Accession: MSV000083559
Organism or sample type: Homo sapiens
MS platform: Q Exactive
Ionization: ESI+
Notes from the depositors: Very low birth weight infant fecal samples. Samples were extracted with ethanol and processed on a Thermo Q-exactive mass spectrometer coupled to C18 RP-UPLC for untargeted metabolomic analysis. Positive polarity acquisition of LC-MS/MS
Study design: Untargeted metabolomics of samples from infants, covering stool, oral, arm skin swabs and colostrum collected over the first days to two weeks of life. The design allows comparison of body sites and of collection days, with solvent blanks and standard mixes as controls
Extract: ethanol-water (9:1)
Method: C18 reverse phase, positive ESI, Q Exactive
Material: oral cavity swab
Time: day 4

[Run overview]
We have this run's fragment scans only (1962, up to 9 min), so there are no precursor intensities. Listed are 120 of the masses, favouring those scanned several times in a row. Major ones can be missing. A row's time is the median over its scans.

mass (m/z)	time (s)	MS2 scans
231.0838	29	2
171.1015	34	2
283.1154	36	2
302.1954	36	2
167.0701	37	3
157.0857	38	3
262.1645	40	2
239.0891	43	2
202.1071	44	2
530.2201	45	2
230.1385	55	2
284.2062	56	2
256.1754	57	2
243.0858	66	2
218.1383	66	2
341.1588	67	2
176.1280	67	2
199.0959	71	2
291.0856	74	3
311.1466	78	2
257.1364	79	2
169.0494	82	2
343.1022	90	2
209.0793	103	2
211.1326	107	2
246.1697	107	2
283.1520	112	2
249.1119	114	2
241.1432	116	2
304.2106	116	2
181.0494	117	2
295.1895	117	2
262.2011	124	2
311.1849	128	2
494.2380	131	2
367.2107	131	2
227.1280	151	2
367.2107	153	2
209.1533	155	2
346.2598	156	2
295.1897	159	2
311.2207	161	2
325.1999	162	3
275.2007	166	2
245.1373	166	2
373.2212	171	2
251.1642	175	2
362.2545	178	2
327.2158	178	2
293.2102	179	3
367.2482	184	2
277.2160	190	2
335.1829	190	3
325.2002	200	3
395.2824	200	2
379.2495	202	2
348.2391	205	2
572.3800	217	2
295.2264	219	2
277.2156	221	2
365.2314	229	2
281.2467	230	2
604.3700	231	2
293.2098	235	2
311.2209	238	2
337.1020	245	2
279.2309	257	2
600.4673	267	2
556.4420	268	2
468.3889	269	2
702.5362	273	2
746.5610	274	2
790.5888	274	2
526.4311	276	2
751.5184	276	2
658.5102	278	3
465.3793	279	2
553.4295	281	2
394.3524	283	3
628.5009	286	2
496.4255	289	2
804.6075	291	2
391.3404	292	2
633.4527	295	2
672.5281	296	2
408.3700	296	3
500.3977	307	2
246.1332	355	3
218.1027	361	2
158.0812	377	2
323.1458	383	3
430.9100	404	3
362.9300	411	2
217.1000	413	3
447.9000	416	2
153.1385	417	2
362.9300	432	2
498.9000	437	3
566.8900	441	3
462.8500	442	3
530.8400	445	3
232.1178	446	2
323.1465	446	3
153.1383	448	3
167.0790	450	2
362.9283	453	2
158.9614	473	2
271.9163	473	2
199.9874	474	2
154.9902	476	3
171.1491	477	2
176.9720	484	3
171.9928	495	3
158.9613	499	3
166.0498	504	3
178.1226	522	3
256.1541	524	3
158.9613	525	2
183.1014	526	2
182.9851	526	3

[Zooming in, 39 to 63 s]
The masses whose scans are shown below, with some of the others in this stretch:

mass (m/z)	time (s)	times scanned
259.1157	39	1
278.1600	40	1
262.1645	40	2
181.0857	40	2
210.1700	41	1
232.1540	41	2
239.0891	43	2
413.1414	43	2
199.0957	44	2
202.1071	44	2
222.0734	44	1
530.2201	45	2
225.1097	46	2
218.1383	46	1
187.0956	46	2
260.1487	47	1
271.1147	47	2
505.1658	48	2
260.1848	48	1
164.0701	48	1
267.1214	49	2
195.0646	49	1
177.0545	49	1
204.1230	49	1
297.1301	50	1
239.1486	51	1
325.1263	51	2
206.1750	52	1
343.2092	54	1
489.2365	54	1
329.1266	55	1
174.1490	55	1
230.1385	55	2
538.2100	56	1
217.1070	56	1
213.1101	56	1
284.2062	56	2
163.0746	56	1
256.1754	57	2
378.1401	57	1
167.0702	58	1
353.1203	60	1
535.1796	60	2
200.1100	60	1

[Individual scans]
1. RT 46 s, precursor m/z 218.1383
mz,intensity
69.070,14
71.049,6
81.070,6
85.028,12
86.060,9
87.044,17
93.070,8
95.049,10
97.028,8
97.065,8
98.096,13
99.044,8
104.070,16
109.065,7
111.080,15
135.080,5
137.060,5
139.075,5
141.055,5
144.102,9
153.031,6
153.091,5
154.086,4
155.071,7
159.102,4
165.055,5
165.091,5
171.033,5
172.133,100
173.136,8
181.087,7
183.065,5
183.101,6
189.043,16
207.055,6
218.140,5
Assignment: Ion formula C10H20NO4+; adduct and structure open. Estimated probability 1.00. Class: Carboxylic acids and derivatives.
Fragment ions:
- 69.070 C5H9+
- 71.049 C4H7O+
- 81.070 C6H9+
- 85.028 C4H5O2+
- 86.060 C4H8NO+
- 87.044 C4H7O2+
- 93.070 C7H9+
- 95.049 C6H7O+
- 97.028 C5H5O2+
- 97.065 C6H9O+
- 98.096 C6H12N+
- 99.044 C5H7O2+
- 104.070 C4H10NO2+
- 109.065 C7H9O+
- 111.080 C7H11O+
- 137.060 C8H9O2+
- 139.075 C8H11O2+
- 141.055 C7H9O3+
- 144.102 C7H14NO2+ (loss of C3H6O2)
- 153.091 C9H13O2+
- 154.086 C8H12NO2+
- 155.071 C8H11O3+
- 159.102 C8H15O3+ (loss of C2H5NO)
- 165.091 C10H13O2+ (loss of 2 H2O + NH3)
- 172.133 C9H18NO2+ (loss of CH2O2)
- 183.101 C10H15O3+ (loss of H2O + NH3)
- 218.140 precursor

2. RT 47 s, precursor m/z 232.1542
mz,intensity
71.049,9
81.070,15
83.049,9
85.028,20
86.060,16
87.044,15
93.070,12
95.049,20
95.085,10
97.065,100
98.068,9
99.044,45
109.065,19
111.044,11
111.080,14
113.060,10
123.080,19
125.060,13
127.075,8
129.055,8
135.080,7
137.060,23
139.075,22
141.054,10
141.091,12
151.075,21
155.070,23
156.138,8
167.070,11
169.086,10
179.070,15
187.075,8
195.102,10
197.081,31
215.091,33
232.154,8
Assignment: C11H22NO4+; most likely C11H18O4 as [M+NH4]+. No structure assigned. Estimated probability 0.94.
Fragment ions:
- 71.049 C4H7O+
- 81.070 C6H9+
- 83.049 C5H7O+
- 85.028 C4H5O2+
- 87.044 C4H7O2+
- 93.070 C7H9+
- 95.049 C6H7O+
- 95.085 C7H11+
- 97.065 C6H9O+
- 99.044 C5H7O2+
- 109.065 C7H9O+
- 111.044 C6H7O2+
- 111.080 C7H11O+
- 113.060 C6H9O2+
- 125.060 C7H9O2+
- 127.075 C7H11O2+
- 129.055 C6H9O3+
- 137.060 C8H9O2+
- 139.075 C8H11O2+
- 141.091 C8H13O2+ (loss of C3H9NO2)
- 151.075 C9H11O2+
- 155.070 C8H11O3+
- 156.138 C9H18NO+ (loss of C2H4O3)
- 169.086 C9H13O3+
- 232.154 precursor

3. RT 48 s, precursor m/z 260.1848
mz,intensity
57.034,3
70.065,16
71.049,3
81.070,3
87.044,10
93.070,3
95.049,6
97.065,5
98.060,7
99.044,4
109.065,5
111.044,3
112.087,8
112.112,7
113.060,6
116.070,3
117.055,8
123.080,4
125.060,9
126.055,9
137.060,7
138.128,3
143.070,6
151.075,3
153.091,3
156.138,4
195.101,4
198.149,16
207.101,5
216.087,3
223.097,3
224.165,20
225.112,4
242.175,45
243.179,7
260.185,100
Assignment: Ion formula C13H26NO4+; adduct and structure open. Estimated probability 0.98.
Fragment ions:
- 57.034 C3H5O+
- 70.065 C4H8N+
- 71.049 C4H7O+
- 81.070 C6H9+
- 87.044 C4H7O2+
- 93.070 C7H9+
- 95.049 C6H7O+
- 97.065 C6H9O+
- 98.060 C5H8NO+
- 99.044 C5H7O2+
- 109.065 C7H9O+
- 111.044 C6H7O2+
- 112.112 C7H14N+
- 113.060 C6H9O2+
- 116.070 C5H10NO2+
- 117.055 C5H9O3+
- 125.060 C7H9O2+
- 126.055 C6H8NO2+
- 137.060 C8H9O2+
- 138.128 C9H16N+
- 143.070 C7H11O3+
- 156.138 C9H18NO+
- 198.149 C11H20NO2+ (loss of C2H6O2)
- 224.165 C13H22NO2+ (loss of 2 H2O)
- 242.175 C13H24NO3+ (loss of H2O)
- 260.185 precursor

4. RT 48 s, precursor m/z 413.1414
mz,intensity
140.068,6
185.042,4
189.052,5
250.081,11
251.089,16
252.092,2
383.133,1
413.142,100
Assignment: C17H26NaO10+; most likely C17H26O10 as [M+Na]+. No structure assigned. Estimated probability 0.99.
Fragment ions:
- 185.042 C6H10NaO5+
- 189.052 C9H10NaO3+
- 250.081 C11H15NaO5+•
- 251.089 C11H16NaO5+
- 383.133 C16H24NaO9+ (loss of CH2O)
- 413.142 precursor
Chance of each structure for C17H26O10 [M+Na]+:
- COc1cc(CC(O)CO)cc(OC)c1OC1OC(CO)C(O)C(O)C1O 48%
- something else 52%

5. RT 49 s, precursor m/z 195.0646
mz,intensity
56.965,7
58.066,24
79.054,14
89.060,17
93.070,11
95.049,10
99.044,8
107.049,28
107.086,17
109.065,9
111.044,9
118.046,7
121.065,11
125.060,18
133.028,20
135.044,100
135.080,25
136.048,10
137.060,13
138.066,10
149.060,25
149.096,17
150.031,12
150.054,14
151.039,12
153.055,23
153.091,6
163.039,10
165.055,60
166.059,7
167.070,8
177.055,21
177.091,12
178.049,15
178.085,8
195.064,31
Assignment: C10H11O4+; most likely C10H10O4 as [M+H]+. No structure assigned. Estimated probability 0.79.
Fragment ions:
- 79.054 C6H7+
- 93.070 C7H9+
- 95.049 C6H7O+
- 99.044 C5H7O2+ (loss of C5H4O2)
- 107.049 C7H7O+ (loss of C3H4O3)
- 107.086 C8H11+ (loss of C2O4)
- 109.065 C7H9O+ (loss of C3H2O3)
- 111.044 C6H7O2+ (loss of C4H4O2)
- 121.065 C8H9O+ (loss of C2H2O3)
- 125.060 C7H9O2+ (loss of C3H2O2)
- 133.028 C8H5O2+ (loss of C2H6O2)
- 135.044 C8H7O2+ (loss of C2H4O2)
- 137.060 C8H9O2+ (loss of C2H2O2)
- 149.060 C9H9O2+ (loss of CH2O2)
- 150.031 C8H6O3+•
- 151.039 C8H7O3+ (loss of C2H4O)
- 153.055 C8H9O3+ (loss of C2H2O)
- 163.039 C9H7O3+ (loss of CH4O)
- 165.055 C9H9O3+ (loss of CH2O)
- 167.070 C9H11O3+ (loss of CO)
- 177.055 C10H9O3+ (loss of H2O)
- 195.064 precursor

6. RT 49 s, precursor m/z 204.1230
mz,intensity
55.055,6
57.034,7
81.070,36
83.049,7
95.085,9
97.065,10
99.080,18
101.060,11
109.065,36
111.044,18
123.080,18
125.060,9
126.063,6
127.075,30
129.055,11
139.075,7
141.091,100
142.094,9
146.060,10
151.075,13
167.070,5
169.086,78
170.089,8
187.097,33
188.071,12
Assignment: C9H18NO4+; most likely C9H14O4 as [M+NH4]+. No structure assigned. Estimated probability 0.91.
Fragment ions:
- 55.055 C4H7+
- 57.034 C3H5O+
- 81.070 C6H9+
- 83.049 C5H7O+
- 95.085 C7H11+
- 97.065 C6H9O+
- 99.080 C6H11O+
- 101.060 C5H9O2+
- 109.065 C7H9O+
- 111.044 C6H7O2+
- 125.060 C7H9O2+
- 127.075 C7H11O2+ (loss of C2H7NO2)
- 129.055 C6H9O3+ (loss of C3H9NO)
- 139.075 C8H11O2+
- 141.091 C8H13O2+ (loss of CH5NO2)
- 151.075 C9H11O2+ (loss of 2 H2O + NH3)
- 169.086 C9H13O3+ (loss of H2O + NH3)
- 187.097 C9H15O4+ (loss of NH3)

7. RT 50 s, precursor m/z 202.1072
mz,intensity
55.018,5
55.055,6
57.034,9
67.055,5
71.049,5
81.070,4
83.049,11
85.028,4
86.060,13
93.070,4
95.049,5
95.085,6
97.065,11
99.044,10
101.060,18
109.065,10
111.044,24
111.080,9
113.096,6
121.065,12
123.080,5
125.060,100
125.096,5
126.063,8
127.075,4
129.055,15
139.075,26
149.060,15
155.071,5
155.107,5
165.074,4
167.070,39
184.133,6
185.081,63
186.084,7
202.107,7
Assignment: Ion formula C9H16NO4+; adduct and structure open. Estimated probability 1.00.
Fragment ions:
- 55.018 C3H3O+
- 55.055 C4H7+
- 57.034 C3H5O+
- 67.055 C5H7+
- 71.049 C4H7O+
- 81.070 C6H9+
- 83.049 C5H7O+
- 85.028 C4H5O2+
- 93.070 C7H9+
- 95.049 C6H7O+
- 95.085 C7H11+
- 97.065 C6H9O+
- 99.044 C5H7O2+
- 101.060 C5H9O2+
- 109.065 C7H9O+ (loss of C2H7NO3)
- 111.044 C6H7O2+ (loss of C3H9NO2)
- 111.080 C7H11O+ (loss of C2H5NO3)
- 113.096 C7H13O+ (loss of C2H3NO3)
- 121.065 C8H9O+
- 125.060 C7H9O2+ (loss of C2H7NO2)
- 127.075 C7H11O2+ (loss of C2H5NO2)
- 129.055 C6H9O3+ (loss of C3H7NO)
- 139.075 C8H11O2+ (loss of CH5NO2)
- 149.060 C9H9O2+ (loss of 2 H2O + NH3)
- 155.071 C8H11O3+ (loss of CH5NO)
- 167.070 C9H11O3+ (loss of H2O + NH3)
- 185.081 C9H13O4+ (loss of NH3)
- 202.107 precursor

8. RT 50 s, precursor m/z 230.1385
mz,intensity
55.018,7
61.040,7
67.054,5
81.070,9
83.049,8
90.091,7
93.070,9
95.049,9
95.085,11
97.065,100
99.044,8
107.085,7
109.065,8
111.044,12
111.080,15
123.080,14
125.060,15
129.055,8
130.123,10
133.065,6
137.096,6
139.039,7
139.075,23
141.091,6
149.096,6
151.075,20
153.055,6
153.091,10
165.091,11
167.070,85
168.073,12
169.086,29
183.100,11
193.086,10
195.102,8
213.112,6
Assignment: C11H20NO4+; most likely C11H16O4 as [M+NH4]+. No structure assigned. Estimated probability 0.97.
Fragment ions:
- 55.018 C3H3O+
- 67.054 C5H7+
- 81.070 C6H9+
- 83.049 C5H7O+
- 93.070 C7H9+
- 95.049 C6H7O+
- 95.085 C7H11+
- 97.065 C6H9O+
- 99.044 C5H7O2+
- 107.085 C8H11+
- 109.065 C7H9O+
- 111.044 C6H7O2+
- 111.080 C7H11O+
- 125.060 C7H9O2+
- 129.055 C6H9O3+
- 133.065 C9H9O+
- 137.096 C9H13O+ (loss of C2H7NO3)
- 139.075 C8H11O2+ (loss of C3H9NO2)
- 141.091 C8H13O2+ (loss of C3H7NO2)
- 149.096 C10H13O+
- 151.075 C9H11O2+
- 153.055 C8H9O3+
- 153.091 C9H13O2+ (loss of C2H7NO2)
- 165.091 C10H13O2+
- 167.070 C9H11O3+
- 169.086 C9H13O3+ (loss of C2H7NO)
- 183.100 C10H15O3+ (loss of CH5NO)
- 195.102 C11H15O3+ (loss of H2O + NH3)
- 213.112 C11H17O4+ (loss of NH3)

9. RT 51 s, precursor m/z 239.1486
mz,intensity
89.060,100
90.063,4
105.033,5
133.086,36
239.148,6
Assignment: Ion formula C10H23O6+; adduct and structure open. Possibly formed in the source. Estimated probability 1.00.
Fragment ions:
- 89.060 C4H9O2+
- 105.033 C7H5O+
- 133.086 C6H13O3+
- 239.148 precursor

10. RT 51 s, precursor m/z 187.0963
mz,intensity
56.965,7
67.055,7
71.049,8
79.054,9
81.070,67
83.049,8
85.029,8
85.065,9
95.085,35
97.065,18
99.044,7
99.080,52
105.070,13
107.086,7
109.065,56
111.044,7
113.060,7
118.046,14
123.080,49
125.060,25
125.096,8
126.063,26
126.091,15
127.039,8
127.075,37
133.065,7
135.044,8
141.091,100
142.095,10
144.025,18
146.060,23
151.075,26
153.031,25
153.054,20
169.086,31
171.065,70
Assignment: Appears at about the same time as scan 6, and together they fit one molecule, C9H14O4, as [M+NH4]+ there and [M+H]+ here. The ion is then C9H15O4+.
Fragment ions:
- 67.055 C5H7+
- 71.049 C4H7O+
- 79.054 C6H7+
- 81.070 C6H9+
- 83.049 C5H7O+
- 85.029 C4H5O2+
- 85.065 C5H9O+
- 95.085 C7H11+ (loss of C2H4O4)
- 97.065 C6H9O+ (loss of C3H6O3)
- 99.044 C5H7O2+ (loss of C4H8O2)
- 99.080 C6H11O+ (loss of C3H4O3)
- 105.070 C8H9+
- 107.086 C8H11+ (loss of CH4O4)
- 109.065 C7H9O+ (loss of C2H6O3)
- 111.044 C6H7O2+ (loss of C3H8O2)
- 113.060 C6H9O2+ (loss of C3H6O2)
- 125.060 C7H9O2+ (loss of C2H6O2)
- 127.039 C6H7O3+ (loss of C3H8O)
- 127.075 C7H11O2+ (loss of C2H4O2)
- 133.065 C9H9O+ (loss of 3 H2O)
- 135.044 C8H7O2+
- 141.091 C8H13O2+ (loss of CH2O2)
- 151.075 C9H11O2+ (loss of 2 H2O)
- 153.054 C8H9O3+
- 169.086 C9H13O3+ (loss of H2O)
- 171.065 C8H11O4+ (loss of CH4)

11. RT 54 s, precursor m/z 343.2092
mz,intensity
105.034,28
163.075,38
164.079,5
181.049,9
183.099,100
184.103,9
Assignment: Ion formula C16H32NaO6+; adduct and structure open. Estimated probability 0.97.
Fragment ions:
- 105.034 C7H5O+
- 163.075 C10H11O2+
- 183.099 C8H16NaO3+

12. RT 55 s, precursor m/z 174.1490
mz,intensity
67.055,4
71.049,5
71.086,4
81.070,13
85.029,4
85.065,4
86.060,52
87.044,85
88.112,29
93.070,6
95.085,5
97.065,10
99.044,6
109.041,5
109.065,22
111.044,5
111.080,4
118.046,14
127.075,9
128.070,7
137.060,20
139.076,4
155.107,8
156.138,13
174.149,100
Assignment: C9H20NO2+; most likely C9H19NO2 as [M+H]+. No structure assigned. Estimated probability 0.99.
Fragment ions:
- 67.055 C5H7+
- 71.049 C4H7O+
- 71.086 C5H11+
- 81.070 C6H9+
- 85.029 C4H5O2+
- 85.065 C5H9O+ (loss of C4H11NO)
- 86.060 C4H8NO+ (loss of C5H12O)
- 87.044 C4H7O2+ (loss of C5H13N)
- 88.112 C5H14N+ (loss of C4H6O2)
- 93.070 C7H9+
- 95.085 C7H11+
- 97.065 C6H9O+
- 111.080 C7H11O+
- 156.138 C9H18NO+ (loss of H2O)
- 174.149 precursor
Chance of each structure for C9H19NO2 [M+H]+:
- 4-(pentylamino)butanoic acid, CCCCCNCCCC(=O)O 37%
- 4-(3-methylbutylamino)butanoic acid, CC(C)CCNCCCC(=O)O 5%
- 4-(2-methylbutylamino)butanoic acid, CCC(C)CNCCCC(=O)O 4%
- something else 54%

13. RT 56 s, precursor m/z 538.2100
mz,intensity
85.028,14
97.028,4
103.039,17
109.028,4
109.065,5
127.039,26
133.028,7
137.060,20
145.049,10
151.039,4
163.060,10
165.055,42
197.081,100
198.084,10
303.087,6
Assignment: C22H36NO14+; most likely C22H32O14 as [M+NH4]+. No structure assigned. Estimated probability 0.97.
Fragment ions:
- 85.028 C4H5O2+
- 97.028 C5H5O2+
- 103.039 C4H7O3+
- 109.028 C6H5O2+
- 109.065 C7H9O+
- 127.039 C6H7O3+
- 133.028 C8H5O2+
- 137.060 C8H9O2+
- 145.049 C6H9O4+
- 151.039 C8H7O3+
- 163.060 C6H11O5+
- 165.055 C9H9O3+
- 197.081 C10H13O4+

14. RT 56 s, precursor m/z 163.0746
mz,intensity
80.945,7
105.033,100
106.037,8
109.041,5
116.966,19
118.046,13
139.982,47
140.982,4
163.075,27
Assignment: Ion formula C10H11O2+; adduct and structure open. Estimated probability 0.95.
Fragment ions:
- 105.033 C7H5O+ (loss of C3H6O)
- 163.075 precursor
Chance of each structure for C10H10O2 [M+H]+:
- Benzoylacetone, CC(=O)CC(=O)c1ccccc1 14%
- Allyl benzoate, C=CCOC(=O)c1ccccc1 3%
- something else 83%

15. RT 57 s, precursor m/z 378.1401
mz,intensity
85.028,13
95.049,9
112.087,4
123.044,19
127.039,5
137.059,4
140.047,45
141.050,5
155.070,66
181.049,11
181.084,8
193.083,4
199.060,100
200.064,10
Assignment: [M+NH4]+ of C15H20O10: Glucosyringic acid, COc1cc(C(=O)O)cc(OC)c1OC1OC(CO)C(O)C(O)C1O, or an isomer much like it. Estimated probability 0.93. Class: Tannins.
Fragment ions:
- 85.028 C4H5O2+
- 95.049 C6H7O+
- 123.044 C7H7O2+
- 127.039 C6H7O3+
- 137.059 C8H9O2+
- 140.047 C7H8O3+•
- 155.070 C8H11O3+
- 181.049 C9H9O4+
- 199.060 C9H11O5+
Chance of each structure for C15H20O10 [M+NH4]+:
- Glucosyringic acid, COc1cc(C(=O)O)cc(OC)c1OC1OC(CO)C(O)C(O)C1O 40%
- Benzoic acid + 1O, 2MeO, O-Hex, COc1cc(C(=O)OC2OC(CO)C(O)C(O)C2O)cc(OC)c1O 12%
- something else 48%

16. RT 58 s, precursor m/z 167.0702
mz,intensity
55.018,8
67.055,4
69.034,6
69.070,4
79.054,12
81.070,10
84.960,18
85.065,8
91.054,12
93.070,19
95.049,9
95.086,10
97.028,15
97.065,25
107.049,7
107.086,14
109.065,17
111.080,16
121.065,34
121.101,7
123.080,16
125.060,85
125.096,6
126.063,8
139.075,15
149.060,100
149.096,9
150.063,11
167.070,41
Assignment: Ion formula C9H11O3+; adduct and structure open. Estimated probability 1.00.
Fragment ions:
- 55.018 C3H3O+
- 67.055 C5H7+
- 69.034 C4H5O+ (loss of C5H6O2)
- 69.070 C5H9+ (loss of C4H2O3)
- 79.054 C6H7+ (loss of C3H4O3)
- 81.070 C6H9+ (loss of C3H2O3)
- 85.065 C5H9O+ (loss of C4H2O2)
- 91.054 C7H7+ (loss of C2H4O3)
- 93.070 C7H9+ (loss of C2H2O3)
- 95.049 C6H7O+ (loss of C3H4O2)
- 95.086 C7H11+ (loss of C2O3)
- 97.028 C5H5O2+ (loss of C4H6O)
- 97.065 C6H9O+ (loss of C3H2O2)
- 107.049 C7H7O+ (loss of C2H4O2)
- 109.065 C7H9O+ (loss of C2H2O2)
- 111.080 C7H11O+ (loss of C2O2)
- 121.065 C8H9O+ (loss of CH2O2)
- 125.060 C7H9O2+ (loss of C2H2O)
- 139.075 C8H11O2+ (loss of CO)
- 149.060 C9H9O2+ (loss of H2O)
- 167.070 precursor

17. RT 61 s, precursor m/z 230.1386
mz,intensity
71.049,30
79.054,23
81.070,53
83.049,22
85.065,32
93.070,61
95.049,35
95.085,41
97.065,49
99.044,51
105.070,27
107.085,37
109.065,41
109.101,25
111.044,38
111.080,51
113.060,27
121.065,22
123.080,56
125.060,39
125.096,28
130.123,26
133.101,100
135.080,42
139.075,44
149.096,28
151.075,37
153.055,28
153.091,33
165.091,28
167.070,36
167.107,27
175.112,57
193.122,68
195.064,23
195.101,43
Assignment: Ion formula C11H20NO4+; adduct and structure open. Estimated probability 1.00.
Fragment ions:
- 71.049 C4H7O+
- 79.054 C6H7+
- 81.070 C6H9+
- 83.049 C5H7O+
- 85.065 C5H9O+
- 93.070 C7H9+
- 95.049 C6H7O+
- 95.085 C7H11+
- 97.065 C6H9O+
- 99.044 C5H7O2+
- 105.070 C8H9+
- 107.085 C8H11+
- 109.065 C7H9O+
- 109.101 C8H13+
- 111.044 C6H7O2+
- 111.080 C7H11O+
- 113.060 C6H9O2+
- 121.065 C8H9O+
- 125.060 C7H9O2+
- 133.101 C10H13+
- 139.075 C8H11O2+ (loss of C3H9NO2)
- 149.096 C10H13O+
- 151.075 C9H11O2+
- 153.055 C8H9O3+
- 153.091 C9H13O2+ (loss of C2H7NO2)
- 165.091 C10H13O2+
- 167.070 C9H11O3+
- 167.107 C10H15O2+ (loss of CH5NO2)
- 195.101 C11H15O3+ (loss of H2O + NH3)

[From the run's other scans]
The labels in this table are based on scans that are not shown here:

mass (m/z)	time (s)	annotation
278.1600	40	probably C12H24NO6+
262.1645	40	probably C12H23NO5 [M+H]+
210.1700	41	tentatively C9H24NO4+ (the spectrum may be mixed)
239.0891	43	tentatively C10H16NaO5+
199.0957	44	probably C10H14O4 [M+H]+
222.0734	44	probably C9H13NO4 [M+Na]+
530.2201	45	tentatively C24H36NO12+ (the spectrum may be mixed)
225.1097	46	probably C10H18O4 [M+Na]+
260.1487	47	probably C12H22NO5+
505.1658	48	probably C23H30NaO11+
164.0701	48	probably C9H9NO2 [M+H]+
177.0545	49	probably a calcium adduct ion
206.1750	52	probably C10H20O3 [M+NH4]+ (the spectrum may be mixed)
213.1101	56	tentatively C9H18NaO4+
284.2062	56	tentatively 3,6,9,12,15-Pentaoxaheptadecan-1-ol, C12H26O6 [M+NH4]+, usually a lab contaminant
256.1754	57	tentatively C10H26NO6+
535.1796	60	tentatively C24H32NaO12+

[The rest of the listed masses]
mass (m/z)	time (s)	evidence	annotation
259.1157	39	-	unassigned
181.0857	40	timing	probably [M+H-H2O]+ of the molecule that gives 199.0957 (C10H14O4)
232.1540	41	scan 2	probably C11H18O4 [M+NH4]+
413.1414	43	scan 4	probably C17H26O10 [M+Na]+
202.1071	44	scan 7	C9H16NO4+
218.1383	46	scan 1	C10H20NO4+
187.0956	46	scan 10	probably C9H14O4 [M+H]+
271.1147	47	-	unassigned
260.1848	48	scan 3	C13H26NO4+
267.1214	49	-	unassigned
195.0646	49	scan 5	probably C10H10O4 [M+H]+
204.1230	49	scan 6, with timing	probably [M+NH4]+ of the molecule that gives 187.0956 (C9H14O4)
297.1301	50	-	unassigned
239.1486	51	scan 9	C10H23O6+
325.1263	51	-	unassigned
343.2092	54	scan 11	C16H32NaO6+
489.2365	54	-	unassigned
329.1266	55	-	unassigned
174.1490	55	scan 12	probably C9H19NO2 [M+H]+
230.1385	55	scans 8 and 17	probably C11H16O4 [M+NH4]+
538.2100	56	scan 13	probably C22H32O14 [M+NH4]+
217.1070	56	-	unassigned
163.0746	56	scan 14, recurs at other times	C10H11O2+ (perhaps background, or a peak's tail)
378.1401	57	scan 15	Glucosyringic acid or an isomer, C15H20O10 [M+NH4]+
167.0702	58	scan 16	C9H11O3+
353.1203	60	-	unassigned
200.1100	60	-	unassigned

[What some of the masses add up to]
- At 44 s, 2 masses probably come from one molecule, C10H14O4: 199.0957 [M+H]+ and 181.0857 [M+H-H2O]+.
- At 46 s, 2 masses probably come from one molecule, C9H14O4: 187.0956 [M+H]+ and 204.1230 [M+NH4]+.